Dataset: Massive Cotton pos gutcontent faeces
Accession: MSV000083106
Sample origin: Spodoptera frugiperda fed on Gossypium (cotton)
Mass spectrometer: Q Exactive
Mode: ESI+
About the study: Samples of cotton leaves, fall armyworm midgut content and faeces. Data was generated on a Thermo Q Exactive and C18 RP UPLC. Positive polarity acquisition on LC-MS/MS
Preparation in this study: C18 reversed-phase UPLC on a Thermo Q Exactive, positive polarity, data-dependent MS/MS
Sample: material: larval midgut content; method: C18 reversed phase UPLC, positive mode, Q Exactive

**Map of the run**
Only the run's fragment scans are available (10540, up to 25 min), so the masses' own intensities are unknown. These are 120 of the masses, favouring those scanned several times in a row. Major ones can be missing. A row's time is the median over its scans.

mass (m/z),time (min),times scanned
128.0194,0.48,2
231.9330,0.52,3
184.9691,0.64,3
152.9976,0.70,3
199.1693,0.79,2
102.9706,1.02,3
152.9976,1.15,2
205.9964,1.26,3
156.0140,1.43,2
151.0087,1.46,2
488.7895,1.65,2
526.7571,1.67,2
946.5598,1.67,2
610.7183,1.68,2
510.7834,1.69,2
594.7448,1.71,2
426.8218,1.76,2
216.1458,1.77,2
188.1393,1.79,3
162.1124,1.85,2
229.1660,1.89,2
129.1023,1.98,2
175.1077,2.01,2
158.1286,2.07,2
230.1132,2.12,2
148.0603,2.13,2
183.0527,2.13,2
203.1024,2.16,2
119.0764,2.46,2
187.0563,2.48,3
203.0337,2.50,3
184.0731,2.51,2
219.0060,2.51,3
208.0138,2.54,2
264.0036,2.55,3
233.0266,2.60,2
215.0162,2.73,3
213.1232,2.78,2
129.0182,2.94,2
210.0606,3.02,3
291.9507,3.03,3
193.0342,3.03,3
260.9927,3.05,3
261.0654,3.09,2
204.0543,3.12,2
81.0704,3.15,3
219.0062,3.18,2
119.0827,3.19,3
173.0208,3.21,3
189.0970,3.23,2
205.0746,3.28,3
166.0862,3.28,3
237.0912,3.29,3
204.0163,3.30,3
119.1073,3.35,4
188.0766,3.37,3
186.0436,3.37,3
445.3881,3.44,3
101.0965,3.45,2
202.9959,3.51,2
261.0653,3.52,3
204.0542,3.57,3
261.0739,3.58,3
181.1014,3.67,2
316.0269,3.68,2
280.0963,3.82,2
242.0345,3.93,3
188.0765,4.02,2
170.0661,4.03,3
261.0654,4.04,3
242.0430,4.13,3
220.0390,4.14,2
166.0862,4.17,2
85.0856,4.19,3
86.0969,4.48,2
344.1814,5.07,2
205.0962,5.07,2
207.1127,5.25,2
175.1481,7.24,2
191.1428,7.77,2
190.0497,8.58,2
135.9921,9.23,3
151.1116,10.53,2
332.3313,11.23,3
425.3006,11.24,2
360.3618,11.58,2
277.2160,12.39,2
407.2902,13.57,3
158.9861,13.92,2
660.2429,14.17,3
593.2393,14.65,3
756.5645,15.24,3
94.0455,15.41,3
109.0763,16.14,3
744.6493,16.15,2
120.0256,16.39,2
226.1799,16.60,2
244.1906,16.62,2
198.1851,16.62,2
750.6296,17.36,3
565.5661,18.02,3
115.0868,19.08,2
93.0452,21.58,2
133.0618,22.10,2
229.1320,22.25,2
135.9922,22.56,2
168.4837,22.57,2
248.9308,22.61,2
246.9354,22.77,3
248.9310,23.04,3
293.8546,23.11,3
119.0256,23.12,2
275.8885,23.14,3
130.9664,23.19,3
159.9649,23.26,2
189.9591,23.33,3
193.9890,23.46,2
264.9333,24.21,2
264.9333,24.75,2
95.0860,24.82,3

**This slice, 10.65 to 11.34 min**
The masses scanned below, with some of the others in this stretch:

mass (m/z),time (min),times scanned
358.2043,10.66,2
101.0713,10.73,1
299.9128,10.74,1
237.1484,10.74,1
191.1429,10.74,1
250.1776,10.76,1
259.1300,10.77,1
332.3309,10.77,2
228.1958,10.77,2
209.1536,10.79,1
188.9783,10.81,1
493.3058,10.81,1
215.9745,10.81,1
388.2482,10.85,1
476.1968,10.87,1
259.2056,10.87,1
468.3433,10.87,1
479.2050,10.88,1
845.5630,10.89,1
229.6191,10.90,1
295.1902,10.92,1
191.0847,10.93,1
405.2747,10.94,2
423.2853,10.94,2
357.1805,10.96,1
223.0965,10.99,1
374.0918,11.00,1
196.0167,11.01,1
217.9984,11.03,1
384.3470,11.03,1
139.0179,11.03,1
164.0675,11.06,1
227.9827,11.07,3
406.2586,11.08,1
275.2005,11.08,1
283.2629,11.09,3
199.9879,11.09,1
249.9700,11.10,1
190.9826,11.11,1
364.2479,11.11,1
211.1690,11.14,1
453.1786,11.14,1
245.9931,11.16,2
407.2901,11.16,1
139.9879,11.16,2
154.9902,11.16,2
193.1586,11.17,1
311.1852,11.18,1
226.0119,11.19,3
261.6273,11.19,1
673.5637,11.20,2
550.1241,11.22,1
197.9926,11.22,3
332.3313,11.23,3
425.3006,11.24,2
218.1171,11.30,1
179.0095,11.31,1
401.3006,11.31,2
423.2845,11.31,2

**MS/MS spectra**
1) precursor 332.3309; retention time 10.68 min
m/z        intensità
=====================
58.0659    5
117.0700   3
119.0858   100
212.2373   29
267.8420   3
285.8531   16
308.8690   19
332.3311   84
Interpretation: Tentatively dodecyl-[(4-ethylphenyl)methyl]-dimethylazanium, CCCCCCCCCCCC[N+](C)(C)Cc1ccc(CC)cc1 or a related isomer (C23H42N, [M]+).
Peak formulas, by exact mass: 332.3311 C23H42N+ (precursor); 212.2373 C14H30N+; 119.0858 C9H11+; 58.0659 C3H8N+
Structure candidates for C23H42N [M]+, most likely first: dodecyl-[(4-ethylphenyl)methyl]-dimethylazanium, CCCCCCCCCCCC[N+](C)(C)Cc1ccc(CC)cc1 0.36; none of these 0.64

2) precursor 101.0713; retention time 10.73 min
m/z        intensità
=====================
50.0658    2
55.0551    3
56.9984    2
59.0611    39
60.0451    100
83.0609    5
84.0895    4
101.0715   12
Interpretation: Tentative composition C4H9N2O+.
Peak formulas, by exact mass: 101.0715 C4H9N2O+ (precursor); 83.0609 C4H7N2+ (loss of H2O); 60.0451 C2H6NO+ (loss of C2H3N); 59.0611 C2H7N2+ (loss of C2H2O)

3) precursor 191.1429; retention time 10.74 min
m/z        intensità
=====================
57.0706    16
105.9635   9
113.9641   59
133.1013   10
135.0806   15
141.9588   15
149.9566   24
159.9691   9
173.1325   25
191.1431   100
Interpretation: Tentative composition C13H19O+.

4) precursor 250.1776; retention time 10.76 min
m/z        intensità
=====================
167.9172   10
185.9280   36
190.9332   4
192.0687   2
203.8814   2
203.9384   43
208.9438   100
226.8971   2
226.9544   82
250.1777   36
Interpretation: Reads as inorganic or metal-containing ion.

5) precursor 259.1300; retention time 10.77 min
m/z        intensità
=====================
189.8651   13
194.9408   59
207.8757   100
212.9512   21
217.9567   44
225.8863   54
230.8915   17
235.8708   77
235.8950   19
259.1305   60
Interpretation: Composition C14H20NaO3+; not identified further. Another ion of the same compound would help confirm this. Much of the strong signal is not assigned to this ion.

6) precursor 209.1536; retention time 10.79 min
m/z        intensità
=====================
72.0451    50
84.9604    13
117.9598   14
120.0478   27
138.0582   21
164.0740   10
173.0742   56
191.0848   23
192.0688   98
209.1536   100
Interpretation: Tentative composition C13H21O2+. This spectrum alone may not be enough to confirm it. Much of the strong signal is not assigned to this ion.

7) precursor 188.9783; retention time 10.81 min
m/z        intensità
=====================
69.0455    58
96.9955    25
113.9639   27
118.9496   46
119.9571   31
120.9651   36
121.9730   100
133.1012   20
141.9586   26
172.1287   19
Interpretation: Reads as inorganic or metal-containing ion.

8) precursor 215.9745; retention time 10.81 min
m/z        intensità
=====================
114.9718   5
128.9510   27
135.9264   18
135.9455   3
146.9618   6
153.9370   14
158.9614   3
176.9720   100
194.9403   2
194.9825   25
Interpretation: Reads as inorganic or metal-containing ion.

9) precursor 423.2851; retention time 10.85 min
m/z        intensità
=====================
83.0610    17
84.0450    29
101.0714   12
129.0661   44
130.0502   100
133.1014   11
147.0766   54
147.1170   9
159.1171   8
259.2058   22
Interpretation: Ion C23H39N2O5+, likely [M+H]+ of C23H38N2O5; structure open.
Peak formulas, by exact mass: 259.2058 C18H27O+; 159.1171 C12H15+; 147.1170 C11H15+; 147.0766 C5H11N2O3+; 133.1014 C10H13+; 130.0502 C5H8NO3+; 129.0661 C5H9N2O2+; 101.0714 C4H9N2O+; 84.0450 C4H6NO+; 83.0610 C4H7N2+

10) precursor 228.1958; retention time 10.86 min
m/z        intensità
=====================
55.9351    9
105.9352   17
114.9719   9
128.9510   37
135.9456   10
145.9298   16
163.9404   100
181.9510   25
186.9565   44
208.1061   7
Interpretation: Reads as inorganic or metal-containing ion.

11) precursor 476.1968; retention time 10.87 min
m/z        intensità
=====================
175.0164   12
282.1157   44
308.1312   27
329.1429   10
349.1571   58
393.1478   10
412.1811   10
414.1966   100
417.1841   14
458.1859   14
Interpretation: No formula scored well. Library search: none.

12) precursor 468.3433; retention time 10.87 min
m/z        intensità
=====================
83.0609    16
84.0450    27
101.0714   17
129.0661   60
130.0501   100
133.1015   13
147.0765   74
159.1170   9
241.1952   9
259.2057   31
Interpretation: Tentative composition C25H46N3O5+.
Peak formulas, by exact mass: 259.2057 C18H27O+; 241.1952 C18H25+; 159.1170 C12H15+; 147.0765 C5H11N2O3+; 133.1015 C10H13+; 130.0501 C5H8NO3+; 129.0661 C5H9N2O2+; 101.0714 C4H9N2O+; 84.0450 C4H6NO+; 83.0609 C4H7N2+

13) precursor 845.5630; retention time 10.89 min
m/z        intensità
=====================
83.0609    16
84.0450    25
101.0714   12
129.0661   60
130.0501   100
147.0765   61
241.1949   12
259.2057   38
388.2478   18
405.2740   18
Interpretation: Appears at about the same time as scan 9, and the two masses fit one molecule, C23H38N2O5, as [M+H]+ there and [2M+H]+ here. That would make the ion C46H77N4O10+.
Peak formulas, by exact mass: 259.2057 C18H27O+; 241.1949 C18H25+; 147.0765 C5H11N2O3+; 130.0501 C5H8NO3+; 129.0661 C5H9N2O2+; 101.0714 C4H9N2O+; 84.0450 C4H6NO+; 83.0609 C4H7N2+

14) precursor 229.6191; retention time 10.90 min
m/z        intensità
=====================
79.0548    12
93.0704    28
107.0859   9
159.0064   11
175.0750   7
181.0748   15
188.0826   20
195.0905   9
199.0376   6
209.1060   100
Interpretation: No formula scored well. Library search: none.

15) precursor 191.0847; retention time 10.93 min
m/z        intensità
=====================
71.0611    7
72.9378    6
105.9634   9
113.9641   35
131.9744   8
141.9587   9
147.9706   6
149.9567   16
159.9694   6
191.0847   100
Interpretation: Small ions: 71.0611 C3H7N2+. No formula scored well. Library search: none.

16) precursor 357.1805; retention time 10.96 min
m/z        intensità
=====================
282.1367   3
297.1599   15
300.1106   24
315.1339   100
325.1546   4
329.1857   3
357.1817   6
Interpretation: C20H25N2O4+ fits the precursor's mass; [M+H]+ of C20H24N2O4. Structure not assigned.
Peak formulas, by exact mass: 357.1817 C20H25N2O4+ (precursor); 325.1546 C19H21N2O3+ (loss of CH4O); 315.1339 C17H19N2O4+ (loss of C3H6); 300.1106 C16H16N2O4+•; 297.1599 C18H21N2O2+ (loss of C2H4O2)

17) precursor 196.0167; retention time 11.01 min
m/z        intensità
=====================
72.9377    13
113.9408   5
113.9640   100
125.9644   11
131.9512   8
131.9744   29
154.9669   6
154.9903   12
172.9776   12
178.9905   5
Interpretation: Reads as inorganic or metal-containing ion.

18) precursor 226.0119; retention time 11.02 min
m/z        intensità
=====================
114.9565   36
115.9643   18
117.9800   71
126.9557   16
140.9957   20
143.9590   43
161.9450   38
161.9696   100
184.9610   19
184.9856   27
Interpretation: Reads as inorganic or metal-containing ion.

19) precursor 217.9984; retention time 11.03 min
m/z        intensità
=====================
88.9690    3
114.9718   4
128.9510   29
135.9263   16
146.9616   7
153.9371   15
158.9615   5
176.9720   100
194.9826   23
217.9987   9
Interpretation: Reads as inorganic or metal-containing ion.

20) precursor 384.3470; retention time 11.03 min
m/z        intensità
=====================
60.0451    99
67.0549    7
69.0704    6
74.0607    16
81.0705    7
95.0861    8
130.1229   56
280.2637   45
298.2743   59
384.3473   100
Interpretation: Composition C23H46NO3+; not identified further.
Peak formulas, by exact mass: 384.3473 C23H46NO3+ (precursor); 298.2743 C18H36NO2+ (loss of C5H10O); 280.2637 C18H34NO+; 130.1229 C7H16NO+; 95.0861 C7H11+; 81.0705 C6H9+; 74.0607 C3H8NO+; 69.0704 C5H9+; 67.0549 C5H7+; 60.0451 C2H6NO+

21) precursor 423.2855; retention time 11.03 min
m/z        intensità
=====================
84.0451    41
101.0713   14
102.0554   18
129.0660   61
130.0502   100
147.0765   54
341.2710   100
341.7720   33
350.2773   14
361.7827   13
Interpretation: A weak lead: FA 18:3;O amide of glutamine, C23H38N2O5, [M+H]+.
Peak formulas, by exact mass: 341.2710 C20H37O4+ (loss of C3H2N2O); 147.0765 C5H11N2O3+; 130.0502 C5H8NO3+; 129.0660 C5H9N2O2+; 102.0554 C4H8NO2+; 101.0713 C4H9N2O+; 84.0451 C4H6NO+

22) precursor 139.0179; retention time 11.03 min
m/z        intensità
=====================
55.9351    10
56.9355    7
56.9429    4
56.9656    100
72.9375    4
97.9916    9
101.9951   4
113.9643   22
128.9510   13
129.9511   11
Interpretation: Reads as inorganic or metal-containing ion.

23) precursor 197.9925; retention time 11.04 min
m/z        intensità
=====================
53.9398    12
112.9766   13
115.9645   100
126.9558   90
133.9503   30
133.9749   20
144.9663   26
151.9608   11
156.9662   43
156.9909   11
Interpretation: Reads as inorganic or metal-containing ion.

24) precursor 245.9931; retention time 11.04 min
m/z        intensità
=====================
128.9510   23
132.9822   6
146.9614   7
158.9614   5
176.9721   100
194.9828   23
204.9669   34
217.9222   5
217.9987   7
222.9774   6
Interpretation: Reads as inorganic or metal-containing ion.

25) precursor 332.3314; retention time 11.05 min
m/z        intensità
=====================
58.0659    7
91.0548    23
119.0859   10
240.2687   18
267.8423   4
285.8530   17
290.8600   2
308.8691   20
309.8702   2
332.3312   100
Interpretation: [M]+ of C23H42N; probably Benzyl-dimethyl-tetradecylammonium, CCCCCCCCCCCCCC[N+](C)(C)Cc1ccccc1 or a near isomer. Class: Benzene and substituted derivatives.
Peak formulas, by exact mass: 332.3312 C23H42N+ (precursor); 240.2687 C16H34N+ (loss of C7H8); 119.0859 C9H11+; 91.0548 C7H7+; 58.0659 C3H8N+

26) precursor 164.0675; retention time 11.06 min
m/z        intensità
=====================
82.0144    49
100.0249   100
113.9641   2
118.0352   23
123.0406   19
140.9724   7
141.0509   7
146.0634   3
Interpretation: Probably not a sample metabolite as such: magnesium adduct ion, MgC6H10N3O+.

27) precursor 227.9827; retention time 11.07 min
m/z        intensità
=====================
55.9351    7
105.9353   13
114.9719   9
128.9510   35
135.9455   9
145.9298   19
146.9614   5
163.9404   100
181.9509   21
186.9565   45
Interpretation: Reads as inorganic or metal-containing ion.

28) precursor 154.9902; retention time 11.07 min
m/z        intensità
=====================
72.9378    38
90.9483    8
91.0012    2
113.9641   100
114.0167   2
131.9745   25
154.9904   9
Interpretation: Reads as inorganic or metal-containing ion.

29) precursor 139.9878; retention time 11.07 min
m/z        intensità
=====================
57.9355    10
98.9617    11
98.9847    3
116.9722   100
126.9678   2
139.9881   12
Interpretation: Reads as inorganic or metal-containing ion.

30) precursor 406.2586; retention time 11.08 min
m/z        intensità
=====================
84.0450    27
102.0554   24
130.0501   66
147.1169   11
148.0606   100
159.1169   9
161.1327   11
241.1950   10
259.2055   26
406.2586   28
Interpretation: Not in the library, but it fragments like FA 16:3 amide of glutamic acid offset by +26.0157 = +C2H2. (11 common, 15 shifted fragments) Formula C23H35NO5, [M+H]+. Reads as C2H2 more (two carbons and a double bond). The formula is firmer than the structure.
Peak formulas, by exact mass: 406.2586 C23H36NO5+ (precursor); 259.2055 C18H27O+; 241.1950 C18H25+; 161.1327 C12H17+; 159.1169 C12H15+; 148.0606 C5H10NO4+; 147.1169 C11H15+; 130.0501 C5H8NO3+; 102.0554 C4H8NO2+; 84.0450 C4H6NO+

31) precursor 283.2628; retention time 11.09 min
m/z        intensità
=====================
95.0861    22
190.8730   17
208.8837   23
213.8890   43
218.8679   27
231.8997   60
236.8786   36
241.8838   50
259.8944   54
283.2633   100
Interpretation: Tentative composition C18H35O2+. Much of the strong signal is not assigned to this ion.

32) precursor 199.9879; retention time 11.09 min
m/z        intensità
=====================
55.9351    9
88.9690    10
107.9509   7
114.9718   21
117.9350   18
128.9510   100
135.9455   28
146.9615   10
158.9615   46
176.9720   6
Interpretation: Reads as inorganic or metal-containing ion.

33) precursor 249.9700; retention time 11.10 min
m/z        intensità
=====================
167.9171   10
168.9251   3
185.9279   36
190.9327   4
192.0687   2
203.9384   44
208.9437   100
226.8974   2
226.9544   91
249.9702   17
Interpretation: Reads as inorganic or metal-containing ion.

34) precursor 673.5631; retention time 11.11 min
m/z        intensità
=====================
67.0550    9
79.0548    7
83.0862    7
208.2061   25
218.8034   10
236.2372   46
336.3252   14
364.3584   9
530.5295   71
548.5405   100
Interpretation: Ion C38H78N2O5P+, likely [M+H]+ of C38H77N2O5P; structure open.
Peak formulas, by exact mass: 548.5405 C36H70NO2+; 530.5295 C36H68NO+; 364.3584 C24H46NO+; 236.2372 C16H30N+; 208.2061 C14H26N+; 83.0862 C6H11+; 79.0548 C6H7+; 67.0550 C5H7+
Structure candidates for C38H77N2O5P [M+H]+, most likely first: CCCCCCCCCCCC=CC(O)C(COP(=O)(O)CCN)NC(=O)CCCCCCCCCCCCCCCCCCC (in silico) 0.15; CCCCCCCCCC=CC(O)C(COP(=O)(O)CCN)NC(=O)CCCCCCCCCCCCCCCCCCCCC (in silico) 0.03; none of these 0.82

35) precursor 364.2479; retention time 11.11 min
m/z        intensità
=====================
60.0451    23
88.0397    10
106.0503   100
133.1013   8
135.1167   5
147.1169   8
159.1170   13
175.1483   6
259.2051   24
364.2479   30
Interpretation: Level 3: related to the [M+H]+ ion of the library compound, CCCCCCCCCCCC(=O)NC(CO)C(=O)O, with +C6H4 (+76.0313 Da). (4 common, 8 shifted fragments) Ion C21H34NO4+, neutral C21H33NO4. Treat the relationship as a lead only.
Peak formulas, by exact mass: 364.2479 C21H34NO4+ (precursor); 159.1170 C12H15+; 147.1169 C11H15+; 135.1167 C10H15+; 133.1013 C10H13+; 106.0503 C3H8NO3+; 88.0397 C3H6NO2+; 60.0451 C2H6NO+

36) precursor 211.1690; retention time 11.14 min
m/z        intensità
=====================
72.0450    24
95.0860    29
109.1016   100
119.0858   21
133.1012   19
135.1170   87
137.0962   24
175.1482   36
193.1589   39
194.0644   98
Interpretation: Composition C13H23O2+; not identified further.
Peak formulas, by exact mass: 193.1589 C13H21O+ (loss of H2O); 175.1482 C13H19+ (loss of 2 H2O); 137.0962 C9H13O+ (loss of C4H10O); 135.1170 C10H15+ (loss of C3H8O2); 133.1012 C10H13+; 109.1016 C8H13+; 95.0860 C7H11+

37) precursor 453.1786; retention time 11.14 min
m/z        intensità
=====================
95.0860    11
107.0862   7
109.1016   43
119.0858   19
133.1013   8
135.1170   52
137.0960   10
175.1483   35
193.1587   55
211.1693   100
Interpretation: Ion C19H33O10S+, likely [M+H]+ of C19H32O10S; structure open.
Peak formulas, by exact mass: 211.1693 C13H23O2+; 193.1587 C13H21O+; 175.1483 C13H19+; 137.0960 C9H13O+; 135.1170 C10H15+; 133.1013 C10H13+; 119.0858 C9H11+; 109.1016 C8H13+; 107.0862 C8H11+; 95.0860 C7H11+
Structure candidates for C19H32O10S [M+H]+, most likely first: CC1=CC(=O)CC(C)(C)C1CCC(C)OC1OC(COS(=O)(=O)O)C(O)C(O)C1O 0.11; CC1=CC(=O)CC(C)(C)C1CCC(C)OC1OC(CO)C(O)C(OS(=O)(=O)O)C1O (in silico) 0.07; none of these 0.82

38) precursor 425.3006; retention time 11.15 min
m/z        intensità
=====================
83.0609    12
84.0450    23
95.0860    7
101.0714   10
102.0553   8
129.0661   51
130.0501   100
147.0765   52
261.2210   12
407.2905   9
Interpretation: Ion C23H41N2O5+, likely [M+H]+ of C23H40N2O5; structure open.
Peak formulas, by exact mass: 407.2905 C23H39N2O4+ (loss of H2O); 147.0765 C5H11N2O3+; 130.0501 C5H8NO3+; 129.0661 C5H9N2O2+; 102.0553 C4H8NO2+; 101.0714 C4H9N2O+; 95.0860 C7H11+; 84.0450 C4H6NO+; 83.0609 C4H7N2+

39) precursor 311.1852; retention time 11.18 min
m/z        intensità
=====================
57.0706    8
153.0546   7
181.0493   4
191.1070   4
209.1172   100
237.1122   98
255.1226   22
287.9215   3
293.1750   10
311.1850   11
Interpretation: Ion C17H27O5+, likely [M+H]+ of C17H26O5; structure open.
Peak formulas, by exact mass: 311.1850 C17H27O5+ (precursor); 293.1750 C17H25O4+ (loss of H2O); 255.1226 C13H19O5+ (loss of C4H8); 237.1122 C13H17O4+ (loss of C4H10O); 209.1172 C12H17O3+; 191.1070 C12H15O2+; 153.0546 C8H9O3+; 57.0706 C4H9+

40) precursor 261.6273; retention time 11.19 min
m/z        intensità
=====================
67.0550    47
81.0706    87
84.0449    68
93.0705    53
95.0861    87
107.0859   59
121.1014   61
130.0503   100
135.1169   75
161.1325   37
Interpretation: No formula scored well. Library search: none.

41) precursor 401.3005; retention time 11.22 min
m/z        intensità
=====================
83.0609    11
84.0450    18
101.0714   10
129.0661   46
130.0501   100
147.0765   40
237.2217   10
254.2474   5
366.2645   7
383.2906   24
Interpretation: Ion C21H41N2O5+, likely [M+H]+ of C21H40N2O5; structure open. Class: Carboxylic acids and derivatives.
Peak formulas, by exact mass: 383.2906 C21H39N2O4+ (loss of H2O); 366.2645 C21H36NO4+ (loss of H2O + NH3); 237.2217 C16H29O+; 147.0765 C5H11N2O3+; 130.0501 C5H8NO3+; 129.0661 C5H9N2O2+; 101.0714 C4H9N2O+; 84.0450 C4H6NO+; 83.0609 C4H7N2+
Structure candidates for C21H40N2O5 [M+H]+, most likely first: CCCCCCCCC(O)CCCCCCC(=O)NC(CCC(N)=O)C(=O)O (in silico) 0.09; 3-hydroxyhexadecanoyl glutamine, CCCCCCCCCCCCCC(O)CC(=O)NC(CCC(N)=O)C(=O)O (in silico) 0.07; NC(=O)CCC(NC(=O)CCCCCCCCCCCCCCCO)C(=O)O (in silico) 0.05; none of these 0.79

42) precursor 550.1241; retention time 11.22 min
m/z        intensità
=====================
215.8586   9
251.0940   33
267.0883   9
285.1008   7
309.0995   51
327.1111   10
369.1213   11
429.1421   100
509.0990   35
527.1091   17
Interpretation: Formula candidates: C25H23F3N3O6S+ 0.29. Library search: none.

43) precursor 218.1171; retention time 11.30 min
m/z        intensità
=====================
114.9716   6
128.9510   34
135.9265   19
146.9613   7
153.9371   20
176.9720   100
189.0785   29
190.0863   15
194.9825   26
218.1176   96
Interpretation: Tentative composition C13H16NO2+. Much of the strong signal is not assigned to this ion.

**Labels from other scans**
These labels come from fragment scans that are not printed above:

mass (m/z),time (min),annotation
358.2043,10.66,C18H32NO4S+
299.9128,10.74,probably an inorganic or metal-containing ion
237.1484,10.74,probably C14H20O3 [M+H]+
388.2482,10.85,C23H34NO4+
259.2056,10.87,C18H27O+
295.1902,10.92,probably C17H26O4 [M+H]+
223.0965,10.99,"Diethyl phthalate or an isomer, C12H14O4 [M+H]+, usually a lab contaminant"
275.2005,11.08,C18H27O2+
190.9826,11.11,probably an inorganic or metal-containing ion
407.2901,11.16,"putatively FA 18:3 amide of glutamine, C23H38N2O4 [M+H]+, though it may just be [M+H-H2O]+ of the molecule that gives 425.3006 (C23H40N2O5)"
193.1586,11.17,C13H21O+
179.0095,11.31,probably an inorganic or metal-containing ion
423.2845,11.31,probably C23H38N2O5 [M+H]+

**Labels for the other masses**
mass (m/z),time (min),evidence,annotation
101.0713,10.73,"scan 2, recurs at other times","tentatively C4H9N2O+ (perhaps background, or a peak's tail)"
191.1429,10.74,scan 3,tentatively C13H19O+
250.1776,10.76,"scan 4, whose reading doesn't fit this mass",no label
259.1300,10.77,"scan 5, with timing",probably [M+Na]+ of the molecule that gives 237.1484 (C14H20O3)
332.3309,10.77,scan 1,"tentatively dodecyl-[(4-ethylphenyl)methyl]-dimethylazanium or an isomer, C23H42N [M]+, usually a lab contaminant"
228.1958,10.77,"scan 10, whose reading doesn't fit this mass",no label
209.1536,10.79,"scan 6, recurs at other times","tentatively C13H21O2+ (the spectrum may be mixed) (perhaps background, or a peak's tail)"
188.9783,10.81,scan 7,probably an inorganic or metal-containing ion
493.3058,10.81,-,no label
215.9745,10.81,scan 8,probably an inorganic or metal-containing ion
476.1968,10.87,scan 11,no label
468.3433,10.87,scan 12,tentatively C25H46N3O5+
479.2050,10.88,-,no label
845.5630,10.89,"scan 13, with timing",probably [2M+H]+ of the molecule that gives 423.2853 (tentatively FA 18:3;O amide of glutamine)
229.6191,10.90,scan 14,no label
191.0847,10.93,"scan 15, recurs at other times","no label (perhaps background, or a peak's tail)"
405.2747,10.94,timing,probably [M+H-H2O]+ of the molecule that gives 423.2853 (tentatively FA 18:3;O amide of glutamine)
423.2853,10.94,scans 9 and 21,"tentatively FA 18:3;O amide of glutamine, C23H38N2O5 [M+H]+"
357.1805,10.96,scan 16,probably C20H24N2O4 [M+H]+
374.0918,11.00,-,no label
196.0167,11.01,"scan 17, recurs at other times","probably an inorganic or metal-containing ion (perhaps background, or a peak's tail)"
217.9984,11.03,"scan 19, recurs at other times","probably an inorganic or metal-containing ion (perhaps background, or a peak's tail)"
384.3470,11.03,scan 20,C23H46NO3+
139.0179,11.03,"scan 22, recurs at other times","probably an inorganic or metal-containing ion (perhaps background, or a peak's tail)"
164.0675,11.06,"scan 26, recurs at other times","probably a magnesium adduct ion (perhaps background, or a peak's tail)"
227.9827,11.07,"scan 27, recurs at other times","probably an inorganic or metal-containing ion (perhaps background, or a peak's tail)"
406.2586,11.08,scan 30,probably C23H35NO5 [M+H]+
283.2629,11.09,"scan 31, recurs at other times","tentatively C18H35O2+ (the spectrum may be mixed) (perhaps background, or a peak's tail)"
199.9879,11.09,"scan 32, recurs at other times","probably an inorganic or metal-containing ion (perhaps background, or a peak's tail)"
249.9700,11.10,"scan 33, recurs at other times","probably an inorganic or metal-containing ion (perhaps background, or a peak's tail)"
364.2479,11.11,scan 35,probably C21H33NO4 [M+H]+
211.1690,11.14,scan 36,C13H23O2+
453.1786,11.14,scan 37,probably C19H32O10S [M+H]+
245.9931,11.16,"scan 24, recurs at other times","probably an inorganic or metal-containing ion (perhaps background, or a peak's tail)"
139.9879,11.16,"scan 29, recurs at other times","probably an inorganic or metal-containing ion (perhaps background, or a peak's tail)"
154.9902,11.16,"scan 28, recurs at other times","probably an inorganic or metal-containing ion (perhaps background, or a peak's tail)"
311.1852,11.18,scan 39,probably C17H26O5 [M+H]+
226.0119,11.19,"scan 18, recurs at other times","probably an inorganic or metal-containing ion (perhaps background, or a peak's tail)"
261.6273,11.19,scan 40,no label
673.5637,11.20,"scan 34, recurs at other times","probably C38H77N2O5P [M+H]+ (perhaps background, or a peak's tail)"
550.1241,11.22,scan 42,no label
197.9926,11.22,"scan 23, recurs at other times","probably an inorganic or metal-containing ion (perhaps background, or a peak's tail)"
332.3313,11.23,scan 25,"likely Benzyl-dimethyl-tetradecylammonium or an isomer, C23H42N [M]+, usually a lab contaminant"
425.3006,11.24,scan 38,probably C23H40N2O5 [M+H]+
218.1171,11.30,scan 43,tentatively C13H16NO2+ (the spectrum may be mixed)
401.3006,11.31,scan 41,probably C21H40N2O5 [M+H]+

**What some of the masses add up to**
- At 10.74 min, 2 masses probably come from one molecule, C14H20O3: 237.1484 [M+H]+ and 259.1300 [M+Na]+.
- At 10.94 min, 3 masses probably come from one molecule, tentatively FA 18:3;O amide of glutamine (C23H38N2O5): 423.2853 [M+H]+, 405.2747 [M+H-H2O]+ and 845.5630 [2M+H]+.